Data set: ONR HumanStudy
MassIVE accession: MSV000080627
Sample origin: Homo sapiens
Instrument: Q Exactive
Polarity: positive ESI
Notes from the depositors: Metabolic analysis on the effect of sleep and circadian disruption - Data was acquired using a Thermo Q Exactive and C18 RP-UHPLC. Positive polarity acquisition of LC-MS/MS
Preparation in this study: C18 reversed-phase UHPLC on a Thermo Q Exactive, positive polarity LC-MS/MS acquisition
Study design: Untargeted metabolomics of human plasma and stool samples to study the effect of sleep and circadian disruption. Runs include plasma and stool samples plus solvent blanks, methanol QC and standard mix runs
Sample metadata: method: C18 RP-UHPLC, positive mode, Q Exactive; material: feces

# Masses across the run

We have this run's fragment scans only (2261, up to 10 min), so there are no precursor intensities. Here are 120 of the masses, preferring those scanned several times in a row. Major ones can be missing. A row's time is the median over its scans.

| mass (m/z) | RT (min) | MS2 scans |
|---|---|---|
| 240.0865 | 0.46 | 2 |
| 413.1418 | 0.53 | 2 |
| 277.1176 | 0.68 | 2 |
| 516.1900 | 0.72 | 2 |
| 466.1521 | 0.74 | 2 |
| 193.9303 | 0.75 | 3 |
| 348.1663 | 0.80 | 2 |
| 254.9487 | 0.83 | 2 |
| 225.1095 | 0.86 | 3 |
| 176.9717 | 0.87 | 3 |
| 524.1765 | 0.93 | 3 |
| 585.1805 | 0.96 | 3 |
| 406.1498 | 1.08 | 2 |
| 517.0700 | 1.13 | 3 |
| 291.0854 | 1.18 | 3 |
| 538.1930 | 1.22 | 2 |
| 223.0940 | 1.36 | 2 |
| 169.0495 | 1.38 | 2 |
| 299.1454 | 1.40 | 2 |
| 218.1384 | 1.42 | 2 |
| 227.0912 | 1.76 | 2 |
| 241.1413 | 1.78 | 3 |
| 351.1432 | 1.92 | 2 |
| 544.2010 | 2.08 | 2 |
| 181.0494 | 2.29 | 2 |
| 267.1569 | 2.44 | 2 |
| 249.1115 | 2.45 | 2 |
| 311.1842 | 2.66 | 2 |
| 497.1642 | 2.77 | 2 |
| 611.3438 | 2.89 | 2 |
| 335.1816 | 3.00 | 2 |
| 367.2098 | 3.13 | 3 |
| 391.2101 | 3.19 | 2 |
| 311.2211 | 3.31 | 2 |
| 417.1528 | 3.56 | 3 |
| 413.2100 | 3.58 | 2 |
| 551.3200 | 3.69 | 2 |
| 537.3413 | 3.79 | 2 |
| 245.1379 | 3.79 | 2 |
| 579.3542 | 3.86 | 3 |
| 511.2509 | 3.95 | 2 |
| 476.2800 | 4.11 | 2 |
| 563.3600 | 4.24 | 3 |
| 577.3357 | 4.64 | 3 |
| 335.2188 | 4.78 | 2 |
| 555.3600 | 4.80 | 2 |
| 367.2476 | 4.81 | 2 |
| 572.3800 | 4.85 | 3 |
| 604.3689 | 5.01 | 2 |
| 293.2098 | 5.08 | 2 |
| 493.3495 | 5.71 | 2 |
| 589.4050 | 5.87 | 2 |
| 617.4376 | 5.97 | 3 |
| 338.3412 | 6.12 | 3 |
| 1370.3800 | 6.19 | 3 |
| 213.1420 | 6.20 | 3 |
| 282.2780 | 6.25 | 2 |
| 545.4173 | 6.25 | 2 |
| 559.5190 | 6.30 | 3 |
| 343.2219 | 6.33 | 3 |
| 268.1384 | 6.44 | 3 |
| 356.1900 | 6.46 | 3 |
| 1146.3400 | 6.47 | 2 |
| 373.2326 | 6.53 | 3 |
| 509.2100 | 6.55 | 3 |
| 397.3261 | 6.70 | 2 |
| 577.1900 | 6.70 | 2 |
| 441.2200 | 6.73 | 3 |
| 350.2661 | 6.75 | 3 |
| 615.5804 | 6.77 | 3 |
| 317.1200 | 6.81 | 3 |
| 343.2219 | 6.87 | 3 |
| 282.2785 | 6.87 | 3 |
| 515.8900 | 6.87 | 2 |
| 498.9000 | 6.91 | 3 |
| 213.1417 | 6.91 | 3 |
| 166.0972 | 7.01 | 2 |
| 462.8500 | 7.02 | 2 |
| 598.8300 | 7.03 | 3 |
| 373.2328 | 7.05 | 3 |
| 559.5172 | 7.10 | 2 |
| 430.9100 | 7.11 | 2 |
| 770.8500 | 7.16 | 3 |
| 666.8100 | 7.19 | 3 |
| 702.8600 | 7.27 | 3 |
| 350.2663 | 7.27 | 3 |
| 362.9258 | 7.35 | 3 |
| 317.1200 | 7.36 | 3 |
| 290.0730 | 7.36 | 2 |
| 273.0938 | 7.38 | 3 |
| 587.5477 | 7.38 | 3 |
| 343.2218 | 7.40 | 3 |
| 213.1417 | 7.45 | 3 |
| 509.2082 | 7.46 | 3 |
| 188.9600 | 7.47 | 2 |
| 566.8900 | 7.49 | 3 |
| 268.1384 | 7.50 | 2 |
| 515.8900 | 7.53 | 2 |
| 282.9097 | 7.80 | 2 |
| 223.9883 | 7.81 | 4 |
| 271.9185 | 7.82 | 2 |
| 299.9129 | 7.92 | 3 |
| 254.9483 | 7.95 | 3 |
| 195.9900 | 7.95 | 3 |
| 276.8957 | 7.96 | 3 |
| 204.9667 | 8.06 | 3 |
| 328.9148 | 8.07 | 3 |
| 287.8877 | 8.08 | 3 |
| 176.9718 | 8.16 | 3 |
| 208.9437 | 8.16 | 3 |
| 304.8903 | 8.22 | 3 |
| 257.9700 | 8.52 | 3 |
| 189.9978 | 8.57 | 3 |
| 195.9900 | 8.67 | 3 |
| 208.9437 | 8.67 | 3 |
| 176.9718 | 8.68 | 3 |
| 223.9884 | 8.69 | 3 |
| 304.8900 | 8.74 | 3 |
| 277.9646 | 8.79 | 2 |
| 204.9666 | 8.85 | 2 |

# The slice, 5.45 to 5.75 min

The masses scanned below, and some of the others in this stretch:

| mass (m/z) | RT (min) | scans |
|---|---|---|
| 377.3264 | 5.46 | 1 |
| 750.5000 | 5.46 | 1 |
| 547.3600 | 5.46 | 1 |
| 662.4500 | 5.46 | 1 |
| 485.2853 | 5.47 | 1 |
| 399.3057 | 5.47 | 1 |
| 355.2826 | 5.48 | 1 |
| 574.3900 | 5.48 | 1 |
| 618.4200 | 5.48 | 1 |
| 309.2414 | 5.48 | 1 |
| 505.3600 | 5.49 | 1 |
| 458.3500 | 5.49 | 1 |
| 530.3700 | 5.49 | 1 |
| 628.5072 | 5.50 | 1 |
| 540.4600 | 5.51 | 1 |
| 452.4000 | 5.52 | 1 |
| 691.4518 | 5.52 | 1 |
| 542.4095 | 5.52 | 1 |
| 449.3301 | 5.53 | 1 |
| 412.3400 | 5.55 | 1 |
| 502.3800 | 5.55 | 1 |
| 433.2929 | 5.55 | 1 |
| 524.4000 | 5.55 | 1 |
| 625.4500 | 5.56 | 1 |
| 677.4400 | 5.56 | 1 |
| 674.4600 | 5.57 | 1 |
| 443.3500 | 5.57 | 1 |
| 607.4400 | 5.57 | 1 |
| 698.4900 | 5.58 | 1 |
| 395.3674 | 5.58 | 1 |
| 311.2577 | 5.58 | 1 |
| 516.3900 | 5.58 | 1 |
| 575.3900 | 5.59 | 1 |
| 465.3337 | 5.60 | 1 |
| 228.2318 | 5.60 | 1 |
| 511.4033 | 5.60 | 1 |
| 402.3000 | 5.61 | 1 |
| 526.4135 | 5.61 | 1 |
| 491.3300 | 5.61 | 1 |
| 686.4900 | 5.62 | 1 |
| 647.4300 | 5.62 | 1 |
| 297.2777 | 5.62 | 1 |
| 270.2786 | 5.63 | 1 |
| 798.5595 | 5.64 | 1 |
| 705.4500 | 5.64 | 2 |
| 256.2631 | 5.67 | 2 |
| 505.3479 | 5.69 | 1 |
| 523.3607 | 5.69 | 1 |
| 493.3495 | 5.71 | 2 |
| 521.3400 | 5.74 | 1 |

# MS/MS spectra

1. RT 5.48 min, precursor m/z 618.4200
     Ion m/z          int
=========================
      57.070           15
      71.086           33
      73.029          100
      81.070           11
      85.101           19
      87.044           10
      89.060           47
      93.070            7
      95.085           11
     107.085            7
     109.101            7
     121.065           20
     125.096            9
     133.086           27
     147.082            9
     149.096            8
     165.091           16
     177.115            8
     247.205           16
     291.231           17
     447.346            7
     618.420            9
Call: Tentative composition C32H60NO10+.
Chance of each structure for C32H56O10 [M+NH4]+:
CCCCCCCCCc1ccc(OCCOCCOCCOCCOCCOCCOCCOCCOC=O)cc1 (in silico): 0.10
CCCCCCCCCc1ccc(OCCOCCOCCOCCOCCOCCOCCOCCC(=O)O)cc1: 0.04
other: 0.86
Annotated peaks:
m/z 57.070 C4H9+
m/z 71.086 C5H11+
m/z 73.029 C3H5O2+
m/z 81.070 C6H9+
m/z 85.101 C6H13+
m/z 87.044 C4H7O2+
m/z 89.060 C4H9O2+
m/z 93.070 C7H9+
m/z 95.085 C7H11+
m/z 107.085 C8H11+
m/z 109.101 C8H13+
m/z 121.065 C8H9O+
m/z 133.086 C6H13O3+
m/z 149.096 C10H13O+
m/z 165.091 C10H13O2+
m/z 247.205 C17H27O+
m/z 291.231 C19H31O2+
m/z 618.420 precursor

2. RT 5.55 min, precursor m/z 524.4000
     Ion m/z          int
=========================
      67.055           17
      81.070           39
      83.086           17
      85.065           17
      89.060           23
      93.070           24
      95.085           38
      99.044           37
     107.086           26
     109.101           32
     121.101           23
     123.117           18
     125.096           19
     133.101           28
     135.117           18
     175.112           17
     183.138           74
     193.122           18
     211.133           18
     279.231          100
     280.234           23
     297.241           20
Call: Small ions: 135.117 C10H15+, 133.101 C10H13+, 123.117 C9H15+, 121.101 C9H13+, 109.101 C8H13+, 107.086 C8H11+, 95.085 C7H11+, 93.070 C7H9+, 89.060 C4H9O2+, 83.086 C6H11+, 81.070 C6H9+, 67.055 C5H7+. Possible markers: 89.060 (polyethylene glycol unit). Formula: undetermined. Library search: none.

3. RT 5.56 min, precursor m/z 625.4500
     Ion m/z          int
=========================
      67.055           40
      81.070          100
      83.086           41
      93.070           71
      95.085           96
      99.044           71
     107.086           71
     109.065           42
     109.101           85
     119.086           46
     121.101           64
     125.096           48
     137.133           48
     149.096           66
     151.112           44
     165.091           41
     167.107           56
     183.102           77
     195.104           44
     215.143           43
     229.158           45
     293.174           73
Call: Tentative composition C32H65O11+. This ion alone may not settle the call.
Annotated peaks:
m/z 67.055 C5H7+
m/z 81.070 C6H9+
m/z 83.086 C6H11+
m/z 93.070 C7H9+
m/z 95.085 C7H11+
m/z 99.044 C5H7O2+
m/z 107.086 C8H11+
m/z 109.065 C7H9O+
m/z 109.101 C8H13+
m/z 119.086 C9H11+
m/z 121.101 C9H13+
m/z 137.133 C10H17+
m/z 149.096 C10H13O+
m/z 151.112 C10H15O+
m/z 165.091 C10H13O2+
m/z 167.107 C10H15O2+
m/z 183.102 C10H15O3+
m/z 215.143 C15H19O+
m/z 229.158 C16H21O+
m/z 293.174 C17H25O4+

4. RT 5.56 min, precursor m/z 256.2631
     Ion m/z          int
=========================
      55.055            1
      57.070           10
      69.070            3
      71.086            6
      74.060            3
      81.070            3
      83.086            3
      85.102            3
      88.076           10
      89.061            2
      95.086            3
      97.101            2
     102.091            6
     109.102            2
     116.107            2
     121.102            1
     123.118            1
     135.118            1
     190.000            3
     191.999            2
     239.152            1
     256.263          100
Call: C16H33NO, [M+H]+: Palmitamide or an isomer (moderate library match). C(CCCCCCC)CCCCCCCC(N)=O Chain, branch and double-bond positions are not determined. (Lipids and lipid-like molecules / Fatty Acyls).
Annotated peaks:
m/z 55.055 C4H7+
m/z 57.070 C4H9+
m/z 69.070 C5H9+
m/z 71.086 C5H11+
m/z 74.060 C3H8NO+
m/z 81.070 C6H9+
m/z 83.086 C6H11+
m/z 85.102 C6H13+
m/z 88.076 C4H10NO+
m/z 95.086 C7H11+
m/z 97.101 C7H13+
m/z 102.091 C5H12NO+
m/z 109.102 C8H13+
m/z 116.107 C6H14NO+
m/z 121.102 C9H13+
m/z 123.118 C9H15+
m/z 256.263 precursor

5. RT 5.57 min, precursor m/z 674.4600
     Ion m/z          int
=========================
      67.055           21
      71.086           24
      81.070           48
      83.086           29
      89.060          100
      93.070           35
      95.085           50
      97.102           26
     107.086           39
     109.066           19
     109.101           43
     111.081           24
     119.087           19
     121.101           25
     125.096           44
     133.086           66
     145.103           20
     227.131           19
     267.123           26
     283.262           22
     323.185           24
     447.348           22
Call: Tentative composition C39H64NO8+. This spectrum alone may not be enough to confirm it.
Chance of each structure for C39H60O8 [M+NH4]+:
CC(C)(C)c1cc(CCC(=O)OCC(CO)(CO)COC(=O)CCc2cc(C(C)(C)C)c(O)c(C(C)(C)C)c2)cc(C(C)(C)C)c1O: 0.30
other: 0.70
Annotated peaks:
m/z 67.055 C5H7+
m/z 71.086 C5H11+
m/z 81.070 C6H9+
m/z 83.086 C6H11+
m/z 93.070 C7H9+
m/z 95.085 C7H11+
m/z 97.102 C7H13+
m/z 107.086 C8H11+
m/z 109.066 C7H9O+
m/z 109.101 C8H13+
m/z 111.081 C7H11O+
m/z 119.087 C9H11+
m/z 121.101 C9H13+
m/z 267.123 C14H19O5+
m/z 283.262 C18H35O2+
m/z 323.185 C18H27O5+
m/z 447.348 C28H47O4+

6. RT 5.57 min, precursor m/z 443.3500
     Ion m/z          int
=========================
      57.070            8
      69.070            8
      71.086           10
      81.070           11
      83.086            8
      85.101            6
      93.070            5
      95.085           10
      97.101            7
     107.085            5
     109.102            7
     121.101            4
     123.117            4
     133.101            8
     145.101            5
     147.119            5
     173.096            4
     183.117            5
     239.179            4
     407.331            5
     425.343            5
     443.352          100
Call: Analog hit: cholestan-6-oxo-3,5-diol (LMST01010126) | CC(C)CCCC(C)C1CCC2C3CC(=O)C4(O)CC(O)CCC4(C)C3CCC12C | [M+H-H2O]+ | delta +42.0106 | +C2H2O. That gives C29H47O3+. The link is tentative.
Annotated peaks:
m/z 57.070 C4H9+
m/z 69.070 C5H9+
m/z 71.086 C5H11+
m/z 81.070 C6H9+
m/z 83.086 C6H11+
m/z 93.070 C7H9+
m/z 95.085 C7H11+
m/z 97.101 C7H13+
m/z 107.085 C8H11+
m/z 109.102 C8H13+
m/z 121.101 C9H13+
m/z 123.117 C9H15+
m/z 133.101 C10H13+
m/z 145.101 C11H13+
m/z 173.096 C12H13O+
m/z 407.331 C29H43O+ loss of 2 H2O
m/z 425.343 C29H45O2+ loss of H2O
m/z 443.352 precursor

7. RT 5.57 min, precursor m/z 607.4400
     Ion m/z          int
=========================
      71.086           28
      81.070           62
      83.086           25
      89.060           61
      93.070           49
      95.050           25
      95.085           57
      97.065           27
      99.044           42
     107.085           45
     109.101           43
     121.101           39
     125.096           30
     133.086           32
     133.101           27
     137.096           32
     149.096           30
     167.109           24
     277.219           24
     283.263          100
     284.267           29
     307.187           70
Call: Small ions: 133.101 C10H13+, 121.101 C9H13+, 109.101 C8H13+, 107.085 C8H11+, 95.085 C7H11+, 93.070 C7H9+, 89.060 C4H9O2+, 83.086 C6H11+, 81.070 C6H9+, 71.086 C5H11+. Possible markers: 89.060 (polyethylene glycol unit). Formula: undetermined. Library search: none.

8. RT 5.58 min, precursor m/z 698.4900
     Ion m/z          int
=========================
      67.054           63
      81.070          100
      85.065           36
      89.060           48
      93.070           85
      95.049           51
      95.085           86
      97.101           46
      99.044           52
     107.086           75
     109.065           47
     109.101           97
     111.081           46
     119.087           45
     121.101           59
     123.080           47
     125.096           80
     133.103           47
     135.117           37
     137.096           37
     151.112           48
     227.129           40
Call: Small ions: 135.117 C10H15+, 121.101 C9H13+, 109.101 C8H13+, 107.086 C8H11+, 97.101 C7H13+, 95.085 C7H11+, 93.070 C7H9+, 89.060 C4H9O2+, 81.070 C6H9+, 67.054 C5H7+. Possible markers: 89.060 (polyethylene glycol unit). Formula: undetermined. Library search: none.

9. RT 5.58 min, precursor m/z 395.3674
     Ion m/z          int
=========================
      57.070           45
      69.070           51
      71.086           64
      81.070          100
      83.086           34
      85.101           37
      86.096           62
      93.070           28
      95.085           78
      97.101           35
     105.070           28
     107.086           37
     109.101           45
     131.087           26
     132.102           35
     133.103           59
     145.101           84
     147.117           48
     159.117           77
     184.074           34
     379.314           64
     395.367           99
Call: Small ions: 159.117 C12H15+, 147.117 C11H15+, 145.101 C11H13+, 109.101 C8H13+, 107.086 C8H11+, 105.070 C8H9+, 97.101 C7H13+, 95.085 C7H11+, 93.070 C7H9+, 86.096 C5H12N+, 85.101 C6H13+, 83.086 C6H11+, 81.070 C6H9+, 71.086 C5H11+, 69.070 C5H9+, 57.070 C4H9+. Formula: undetermined. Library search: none.

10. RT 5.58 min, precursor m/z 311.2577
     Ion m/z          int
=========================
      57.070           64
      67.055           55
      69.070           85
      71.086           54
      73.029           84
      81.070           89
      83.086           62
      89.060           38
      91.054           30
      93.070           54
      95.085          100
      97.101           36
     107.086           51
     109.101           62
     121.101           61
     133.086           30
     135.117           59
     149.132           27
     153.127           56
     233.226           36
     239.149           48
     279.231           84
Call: The ion is C19H35O3+.
Annotated peaks:
m/z 57.070 C4H9+
m/z 67.055 C5H7+
m/z 69.070 C5H9+
m/z 71.086 C5H11+
m/z 73.029 C3H5O2+
m/z 81.070 C6H9+
m/z 83.086 C6H11+
m/z 91.054 C7H7+
m/z 93.070 C7H9+
m/z 95.085 C7H11+
m/z 97.101 C7H13+
m/z 107.086 C8H11+
m/z 109.101 C8H13+
m/z 121.101 C9H13+
m/z 135.117 C10H15+
m/z 149.132 C11H17+
m/z 153.127 C10H17O+
m/z 233.226 C17H29+ loss of C2H6O3
m/z 279.231 C18H31O2+ loss of CH4O

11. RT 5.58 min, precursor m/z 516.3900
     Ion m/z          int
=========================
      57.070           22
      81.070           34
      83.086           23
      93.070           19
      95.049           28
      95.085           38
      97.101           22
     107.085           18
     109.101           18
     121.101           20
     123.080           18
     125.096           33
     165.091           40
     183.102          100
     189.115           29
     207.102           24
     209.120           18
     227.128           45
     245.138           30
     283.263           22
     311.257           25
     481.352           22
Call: The ion is C28H54NO7+. Class: Glycerolipids.
Annotated peaks:
m/z 57.070 C4H9+
m/z 81.070 C6H9+
m/z 83.086 C6H11+
m/z 93.070 C7H9+
m/z 95.049 C6H7O+
m/z 95.085 C7H11+
m/z 97.101 C7H13+
m/z 107.085 C8H11+
m/z 109.101 C8H13+
m/z 121.101 C9H13+
m/z 123.080 C8H11O+
m/z 165.091 C10H13O2+
m/z 183.102 C10H15O3+
m/z 207.102 C12H15O3+
m/z 227.128 C12H19O4+
m/z 245.138 C12H21O5+
m/z 283.263 C18H35O2+
m/z 311.257 C19H35O3+
m/z 481.352 C28H49O6+ loss of H2O + NH3

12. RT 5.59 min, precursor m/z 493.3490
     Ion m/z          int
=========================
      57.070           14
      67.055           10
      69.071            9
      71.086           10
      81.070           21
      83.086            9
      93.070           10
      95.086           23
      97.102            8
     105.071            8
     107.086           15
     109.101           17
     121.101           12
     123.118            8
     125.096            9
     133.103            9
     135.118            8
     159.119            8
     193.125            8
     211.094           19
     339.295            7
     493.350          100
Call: Small ions: 123.118 C9H15+, 121.101 C9H13+, 109.101 C8H13+, 107.086 C8H11+, 105.071 C8H9+, 97.102 C7H13+, 95.086 C7H11+, 93.070 C7H9+, 83.086 C6H11+, 81.070 C6H9+, 71.086 C5H11+, 69.071 C5H9+, 67.055 C5H7+, 57.070 C4H9+. Formula: undetermined. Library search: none.

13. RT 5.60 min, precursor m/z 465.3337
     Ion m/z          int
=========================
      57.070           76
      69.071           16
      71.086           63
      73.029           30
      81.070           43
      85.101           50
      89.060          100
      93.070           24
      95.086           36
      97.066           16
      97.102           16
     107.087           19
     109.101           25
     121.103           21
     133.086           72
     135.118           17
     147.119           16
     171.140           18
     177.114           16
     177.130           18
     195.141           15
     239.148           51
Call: Small ions: 109.101 C8H13+, 107.087 C8H11+, 97.102 C7H13+, 97.066 C6H9O+, 95.086 C7H11+, 93.070 C7H9+, 89.060 C4H9O2+, 85.101 C6H13+, 81.070 C6H9+, 73.029 C3H5O2+, 71.086 C5H11+, 69.071 C5H9+, 57.070 C4H9+. Possible markers: 89.060 (polyethylene glycol unit). Formula: undetermined. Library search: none.

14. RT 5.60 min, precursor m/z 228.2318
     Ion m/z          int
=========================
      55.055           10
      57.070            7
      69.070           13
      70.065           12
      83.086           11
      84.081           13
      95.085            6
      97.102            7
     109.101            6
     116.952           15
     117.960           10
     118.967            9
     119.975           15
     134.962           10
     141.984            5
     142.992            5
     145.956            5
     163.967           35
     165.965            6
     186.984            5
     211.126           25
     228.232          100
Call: C14H30NO+; most likely C14H29NO as [M+H]+. No structure assigned.

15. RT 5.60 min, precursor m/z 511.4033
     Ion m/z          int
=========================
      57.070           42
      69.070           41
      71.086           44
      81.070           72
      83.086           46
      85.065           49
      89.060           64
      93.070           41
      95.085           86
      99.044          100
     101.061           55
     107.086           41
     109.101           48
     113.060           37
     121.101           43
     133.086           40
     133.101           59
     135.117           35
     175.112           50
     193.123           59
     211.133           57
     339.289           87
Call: Small ions: 135.117 C10H15+, 133.101 C10H13+, 121.101 C9H13+, 109.101 C8H13+, 107.086 C8H11+, 101.061 C5H9O2+, 95.085 C7H11+, 93.070 C7H9+, 89.060 C4H9O2+, 83.086 C6H11+, 81.070 C6H9+, 71.086 C5H11+, 69.070 C5H9+, 57.070 C4H9+. Possible markers: 89.060 (polyethylene glycol unit). Formula: undetermined. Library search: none.

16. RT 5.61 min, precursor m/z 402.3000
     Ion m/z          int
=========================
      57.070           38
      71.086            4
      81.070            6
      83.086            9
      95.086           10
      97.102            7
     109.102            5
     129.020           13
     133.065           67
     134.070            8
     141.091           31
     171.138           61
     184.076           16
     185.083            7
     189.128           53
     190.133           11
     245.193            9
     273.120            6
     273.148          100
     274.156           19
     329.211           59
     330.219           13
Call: Tentative formulas, best first: C25H40NO3+, score 0.73. Under C25H40NO3+: fragments: 329.211 C21H29O3+, 273.148 C17H21O3+, 189.128 C13H17O+, 184.076 C12H10NO+, 171.138 C10H19O2+, 141.091 C8H13O2+, 133.065 C9H9O+, 109.102 C8H13+, 97.102 C7H13+, 95.086 C7H11+, 83.086 C6H11+, 81.070 C6H9+, 71.086 C5H11+, 57.070 C4H9+. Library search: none.

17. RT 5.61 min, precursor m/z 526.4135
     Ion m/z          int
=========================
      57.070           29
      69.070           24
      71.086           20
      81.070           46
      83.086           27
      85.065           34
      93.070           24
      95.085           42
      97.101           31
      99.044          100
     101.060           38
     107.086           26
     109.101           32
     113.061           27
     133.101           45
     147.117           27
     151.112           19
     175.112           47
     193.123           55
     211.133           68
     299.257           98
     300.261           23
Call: C30H56NO6+; most likely C30H52O6 as [M+NH4]+. No structure assigned.
Annotated peaks:
m/z 57.070 C4H9+
m/z 69.070 C5H9+
m/z 71.086 C5H11+
m/z 81.070 C6H9+
m/z 83.086 C6H11+
m/z 85.065 C5H9O+
m/z 93.070 C7H9+
m/z 95.085 C7H11+
m/z 97.101 C7H13+
m/z 99.044 C5H7O2+
m/z 101.060 C5H9O2+
m/z 107.086 C8H11+
m/z 109.101 C8H13+
m/z 113.061 C6H9O2+
m/z 133.101 C10H13+
m/z 147.117 C11H15+
m/z 151.112 C10H15O+
m/z 175.112 C12H15O+
m/z 193.123 C12H17O2+
m/z 211.133 C12H19O3+
m/z 299.257 C18H35O3+

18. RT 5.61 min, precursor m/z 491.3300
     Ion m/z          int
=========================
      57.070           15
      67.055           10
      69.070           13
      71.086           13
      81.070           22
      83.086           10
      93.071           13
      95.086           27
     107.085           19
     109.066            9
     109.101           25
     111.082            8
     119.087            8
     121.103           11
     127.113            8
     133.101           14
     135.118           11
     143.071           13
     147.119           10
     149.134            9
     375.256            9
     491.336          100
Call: C27H48NaO6+; most likely C27H48O6 as [M+Na]+. No structure assigned. This ion alone may not settle the call.
Annotated peaks:
m/z 57.070 C4H9+
m/z 67.055 C5H7+
m/z 69.070 C5H9+
m/z 71.086 C5H11+
m/z 81.070 C6H9+
m/z 83.086 C6H11+
m/z 93.071 C7H9+
m/z 95.086 C7H11+
m/z 107.085 C8H11+
m/z 109.066 C7H9O+
m/z 109.101 C8H13+
m/z 111.082 C7H11O+
m/z 133.101 C10H13+
m/z 143.071 C7H11O3+
m/z 491.336 precursor

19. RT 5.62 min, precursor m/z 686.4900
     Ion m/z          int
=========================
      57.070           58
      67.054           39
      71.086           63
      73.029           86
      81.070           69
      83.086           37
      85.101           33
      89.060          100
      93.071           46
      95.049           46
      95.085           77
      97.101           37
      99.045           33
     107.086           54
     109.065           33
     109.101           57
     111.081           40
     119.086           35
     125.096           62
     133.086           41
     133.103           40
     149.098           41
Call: Small ions: 119.086 C9H11+, 109.101 C8H13+, 107.086 C8H11+, 99.045 C5H7O2+, 97.101 C7H13+, 95.085 C7H11+, 93.071 C7H9+, 89.060 C4H9O2+, 85.101 C6H13+, 83.086 C6H11+, 81.070 C6H9+, 73.029 C3H5O2+, 71.086 C5H11+, 67.054 C5H7+, 57.070 C4H9+. Possible markers: 89.060 (polyethylene glycol unit). Formula: undetermined. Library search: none.

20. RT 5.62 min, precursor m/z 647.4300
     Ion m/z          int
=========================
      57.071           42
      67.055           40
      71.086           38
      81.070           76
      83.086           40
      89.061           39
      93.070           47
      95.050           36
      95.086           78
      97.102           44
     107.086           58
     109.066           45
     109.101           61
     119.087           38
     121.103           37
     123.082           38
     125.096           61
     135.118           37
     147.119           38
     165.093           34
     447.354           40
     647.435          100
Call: C32H64NaO11+; most likely C32H64O11 as [M+Na]+. No structure assigned. This ion alone may not settle the call.
Annotated peaks:
m/z 57.071 C4H9+
m/z 67.055 C5H7+
m/z 71.086 C5H11+
m/z 81.070 C6H9+
m/z 83.086 C6H11+
m/z 89.061 C4H9O2+
m/z 93.070 C7H9+
m/z 95.050 C6H7O+
m/z 95.086 C7H11+
m/z 97.102 C7H13+
m/z 107.086 C8H11+
m/z 109.066 C7H9O+
m/z 109.101 C8H13+
m/z 123.082 C8H11O+
m/z 647.435 precursor

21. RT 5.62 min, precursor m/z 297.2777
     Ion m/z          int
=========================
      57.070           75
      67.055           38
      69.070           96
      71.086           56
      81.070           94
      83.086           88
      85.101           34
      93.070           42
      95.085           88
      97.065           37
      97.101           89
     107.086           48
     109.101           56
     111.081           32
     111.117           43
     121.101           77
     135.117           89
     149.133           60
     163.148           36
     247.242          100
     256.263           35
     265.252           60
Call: A weak lead: FA 18:1 methyl ester, C19H36O2, [M+H]+.
Annotated peaks:
m/z 57.070 C4H9+
m/z 67.055 C5H7+
m/z 69.070 C5H9+
m/z 71.086 C5H11+
m/z 81.070 C6H9+
m/z 83.086 C6H11+
m/z 85.101 C6H13+
m/z 93.070 C7H9+
m/z 95.085 C7H11+
m/z 97.065 C6H9O+
m/z 97.101 C7H13+
m/z 107.086 C8H11+
m/z 109.101 C8H13+
m/z 111.081 C7H11O+
m/z 111.117 C8H15+
m/z 121.101 C9H13+
m/z 135.117 C10H15+
m/z 149.133 C11H17+
m/z 163.148 C12H19+
m/z 247.242 C18H31+
m/z 265.252 C18H33O+ loss of CH4O

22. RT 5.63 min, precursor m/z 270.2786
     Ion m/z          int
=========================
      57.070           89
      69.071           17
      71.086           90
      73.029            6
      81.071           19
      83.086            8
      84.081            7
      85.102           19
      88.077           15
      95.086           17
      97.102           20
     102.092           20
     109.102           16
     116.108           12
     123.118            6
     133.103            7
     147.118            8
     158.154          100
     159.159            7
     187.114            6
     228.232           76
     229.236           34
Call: Neutral losses: C3H6 to 228.232. Tentative formulas, best first: C17H36NO+, score 0.72. If right, neutral C17H35NO, [M+H]+. Under C17H36NO+: fragment formulas: 228.232 C14H30NO+, 158.154 C9H20NO+, 123.118 C9H15+, 116.108 C6H14NO+, 109.102 C8H13+, 102.092 C5H12NO+, 97.102 C7H13+, 95.086 C7H11+, 88.077 C4H10NO+, 85.102 C6H13+, 84.081 C5H10N+, 83.086 C6H11+, 81.071 C6H9+, 71.086 C5H11+, 69.071 C5H9+, 57.070 C4H9+. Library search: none.

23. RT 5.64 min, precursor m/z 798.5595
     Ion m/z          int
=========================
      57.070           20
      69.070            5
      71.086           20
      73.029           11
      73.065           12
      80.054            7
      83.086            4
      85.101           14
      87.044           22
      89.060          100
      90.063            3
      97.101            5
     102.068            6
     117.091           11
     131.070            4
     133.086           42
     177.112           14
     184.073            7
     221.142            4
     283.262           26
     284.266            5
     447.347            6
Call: The ion is C44H81NO9P+. Class: Glycerophospholipids. A better scan would help confirm this.
Annotated peaks:
m/z 57.070 C4H9+
m/z 69.070 C5H9+
m/z 71.086 C5H11+
m/z 73.029 C3H5O2+
m/z 73.065 C4H9O+
m/z 83.086 C6H11+
m/z 85.101 C6H13+
m/z 87.044 C4H7O2+
m/z 97.101 C7H13+
m/z 117.091 C6H13O2+
m/z 184.073 C5H15NO4P+
m/z 283.262 C18H35O2+
m/z 447.347 C28H47O4+

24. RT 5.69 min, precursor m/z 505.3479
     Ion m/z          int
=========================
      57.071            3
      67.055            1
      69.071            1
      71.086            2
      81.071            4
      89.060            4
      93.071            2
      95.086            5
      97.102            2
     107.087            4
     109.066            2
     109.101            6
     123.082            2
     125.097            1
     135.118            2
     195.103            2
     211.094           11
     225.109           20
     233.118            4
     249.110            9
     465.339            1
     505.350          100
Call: C28H50NaO6+; most likely C28H50O6 as [M+Na]+. No structure assigned. A better scan would help confirm this.
Annotated peaks:
m/z 57.071 C4H9+
m/z 67.055 C5H7+
m/z 69.071 C5H9+
m/z 71.086 C5H11+
m/z 81.071 C6H9+
m/z 93.071 C7H9+
m/z 95.086 C7H11+
m/z 97.102 C7H13+
m/z 107.087 C8H11+
m/z 109.066 C7H9O+
m/z 109.101 C8H13+
m/z 123.082 C8H11O+
m/z 135.118 C10H15+
m/z 195.103 C11H15O3+
m/z 211.094 C9H16NaO4+
m/z 225.109 C10H18NaO4+
m/z 233.118 C14H17O3+
m/z 249.110 C12H18NaO4+
m/z 505.350 precursor

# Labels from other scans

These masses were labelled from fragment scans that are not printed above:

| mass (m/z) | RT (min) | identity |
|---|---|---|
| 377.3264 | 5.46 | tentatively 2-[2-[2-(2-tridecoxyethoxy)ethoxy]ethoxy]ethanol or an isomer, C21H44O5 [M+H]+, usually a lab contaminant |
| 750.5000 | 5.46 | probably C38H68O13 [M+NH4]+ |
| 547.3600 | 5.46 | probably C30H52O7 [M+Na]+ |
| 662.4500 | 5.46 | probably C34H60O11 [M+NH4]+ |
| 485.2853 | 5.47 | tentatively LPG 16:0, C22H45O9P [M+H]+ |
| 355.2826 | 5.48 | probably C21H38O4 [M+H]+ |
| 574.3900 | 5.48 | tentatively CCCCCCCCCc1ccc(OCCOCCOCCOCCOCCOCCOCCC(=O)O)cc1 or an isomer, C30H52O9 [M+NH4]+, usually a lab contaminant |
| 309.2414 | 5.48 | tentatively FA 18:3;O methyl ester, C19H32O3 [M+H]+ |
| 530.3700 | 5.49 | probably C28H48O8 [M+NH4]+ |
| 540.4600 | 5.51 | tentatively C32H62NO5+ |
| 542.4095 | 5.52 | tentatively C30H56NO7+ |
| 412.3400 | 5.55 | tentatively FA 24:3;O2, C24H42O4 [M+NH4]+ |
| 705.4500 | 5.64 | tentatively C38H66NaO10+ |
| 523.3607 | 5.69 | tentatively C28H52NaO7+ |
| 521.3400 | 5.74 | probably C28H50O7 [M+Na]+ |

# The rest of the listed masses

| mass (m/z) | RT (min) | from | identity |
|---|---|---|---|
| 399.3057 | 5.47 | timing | probably [M+Na]+ of the molecule that gives 377.3264 (C21H44O5), usually a lab contaminant |
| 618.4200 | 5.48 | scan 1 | tentatively C32H60NO10+ |
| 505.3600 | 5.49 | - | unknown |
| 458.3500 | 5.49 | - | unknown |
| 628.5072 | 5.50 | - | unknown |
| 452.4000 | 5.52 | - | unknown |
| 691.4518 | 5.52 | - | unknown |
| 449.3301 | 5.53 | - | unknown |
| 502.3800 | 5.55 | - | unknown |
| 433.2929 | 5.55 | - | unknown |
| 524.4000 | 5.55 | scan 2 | unknown |
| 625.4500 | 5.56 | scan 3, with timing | probably [M+H]+ of the molecule that gives 647.4300 (C32H64O11) |
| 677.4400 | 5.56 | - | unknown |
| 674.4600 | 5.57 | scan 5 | tentatively C39H64NO8+ |
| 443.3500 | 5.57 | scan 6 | C29H47O3+ |
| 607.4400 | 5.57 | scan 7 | unknown |
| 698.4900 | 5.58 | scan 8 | unknown |
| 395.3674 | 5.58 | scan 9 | unknown |
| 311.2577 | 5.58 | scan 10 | C19H35O3+ |
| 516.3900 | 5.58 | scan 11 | C28H54NO7+ |
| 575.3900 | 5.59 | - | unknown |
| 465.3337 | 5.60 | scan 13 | unknown |
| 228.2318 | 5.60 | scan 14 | probably C14H29NO [M+H]+ |
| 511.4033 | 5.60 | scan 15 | unknown |
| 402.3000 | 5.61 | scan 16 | unknown |
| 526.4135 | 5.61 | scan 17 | probably C30H52O6 [M+NH4]+ |
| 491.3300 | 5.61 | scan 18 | probably C27H48O6 [M+Na]+ |
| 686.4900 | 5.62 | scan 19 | unknown |
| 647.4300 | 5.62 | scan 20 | probably C32H64O11 [M+Na]+ |
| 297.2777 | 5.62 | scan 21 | tentatively FA 18:1 methyl ester, C19H36O2 [M+H]+ |
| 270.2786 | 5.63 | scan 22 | unknown |
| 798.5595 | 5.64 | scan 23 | probably C44H81NO9P+ |
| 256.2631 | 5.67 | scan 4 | tentatively Palmitamide or an isomer, C16H33NO [M+H]+, usually a lab contaminant |
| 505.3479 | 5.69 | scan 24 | probably C28H50O6 [M+Na]+ |
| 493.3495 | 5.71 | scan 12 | unknown |

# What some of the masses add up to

- At 5.46 min, 2 masses probably come from one molecule, tentatively 2-[2-[2-(2-tridecoxyethoxy)ethoxy]ethoxy]ethanol or an isomer (C21H44O5), usually a lab contaminant: 377.3264 [M+H]+ and 399.3057 [M+Na]+.
- At 5.62 min, 2 masses probably come from one molecule, C32H64O11: 647.4300 [M+Na]+ and 625.4500 [M+H]+.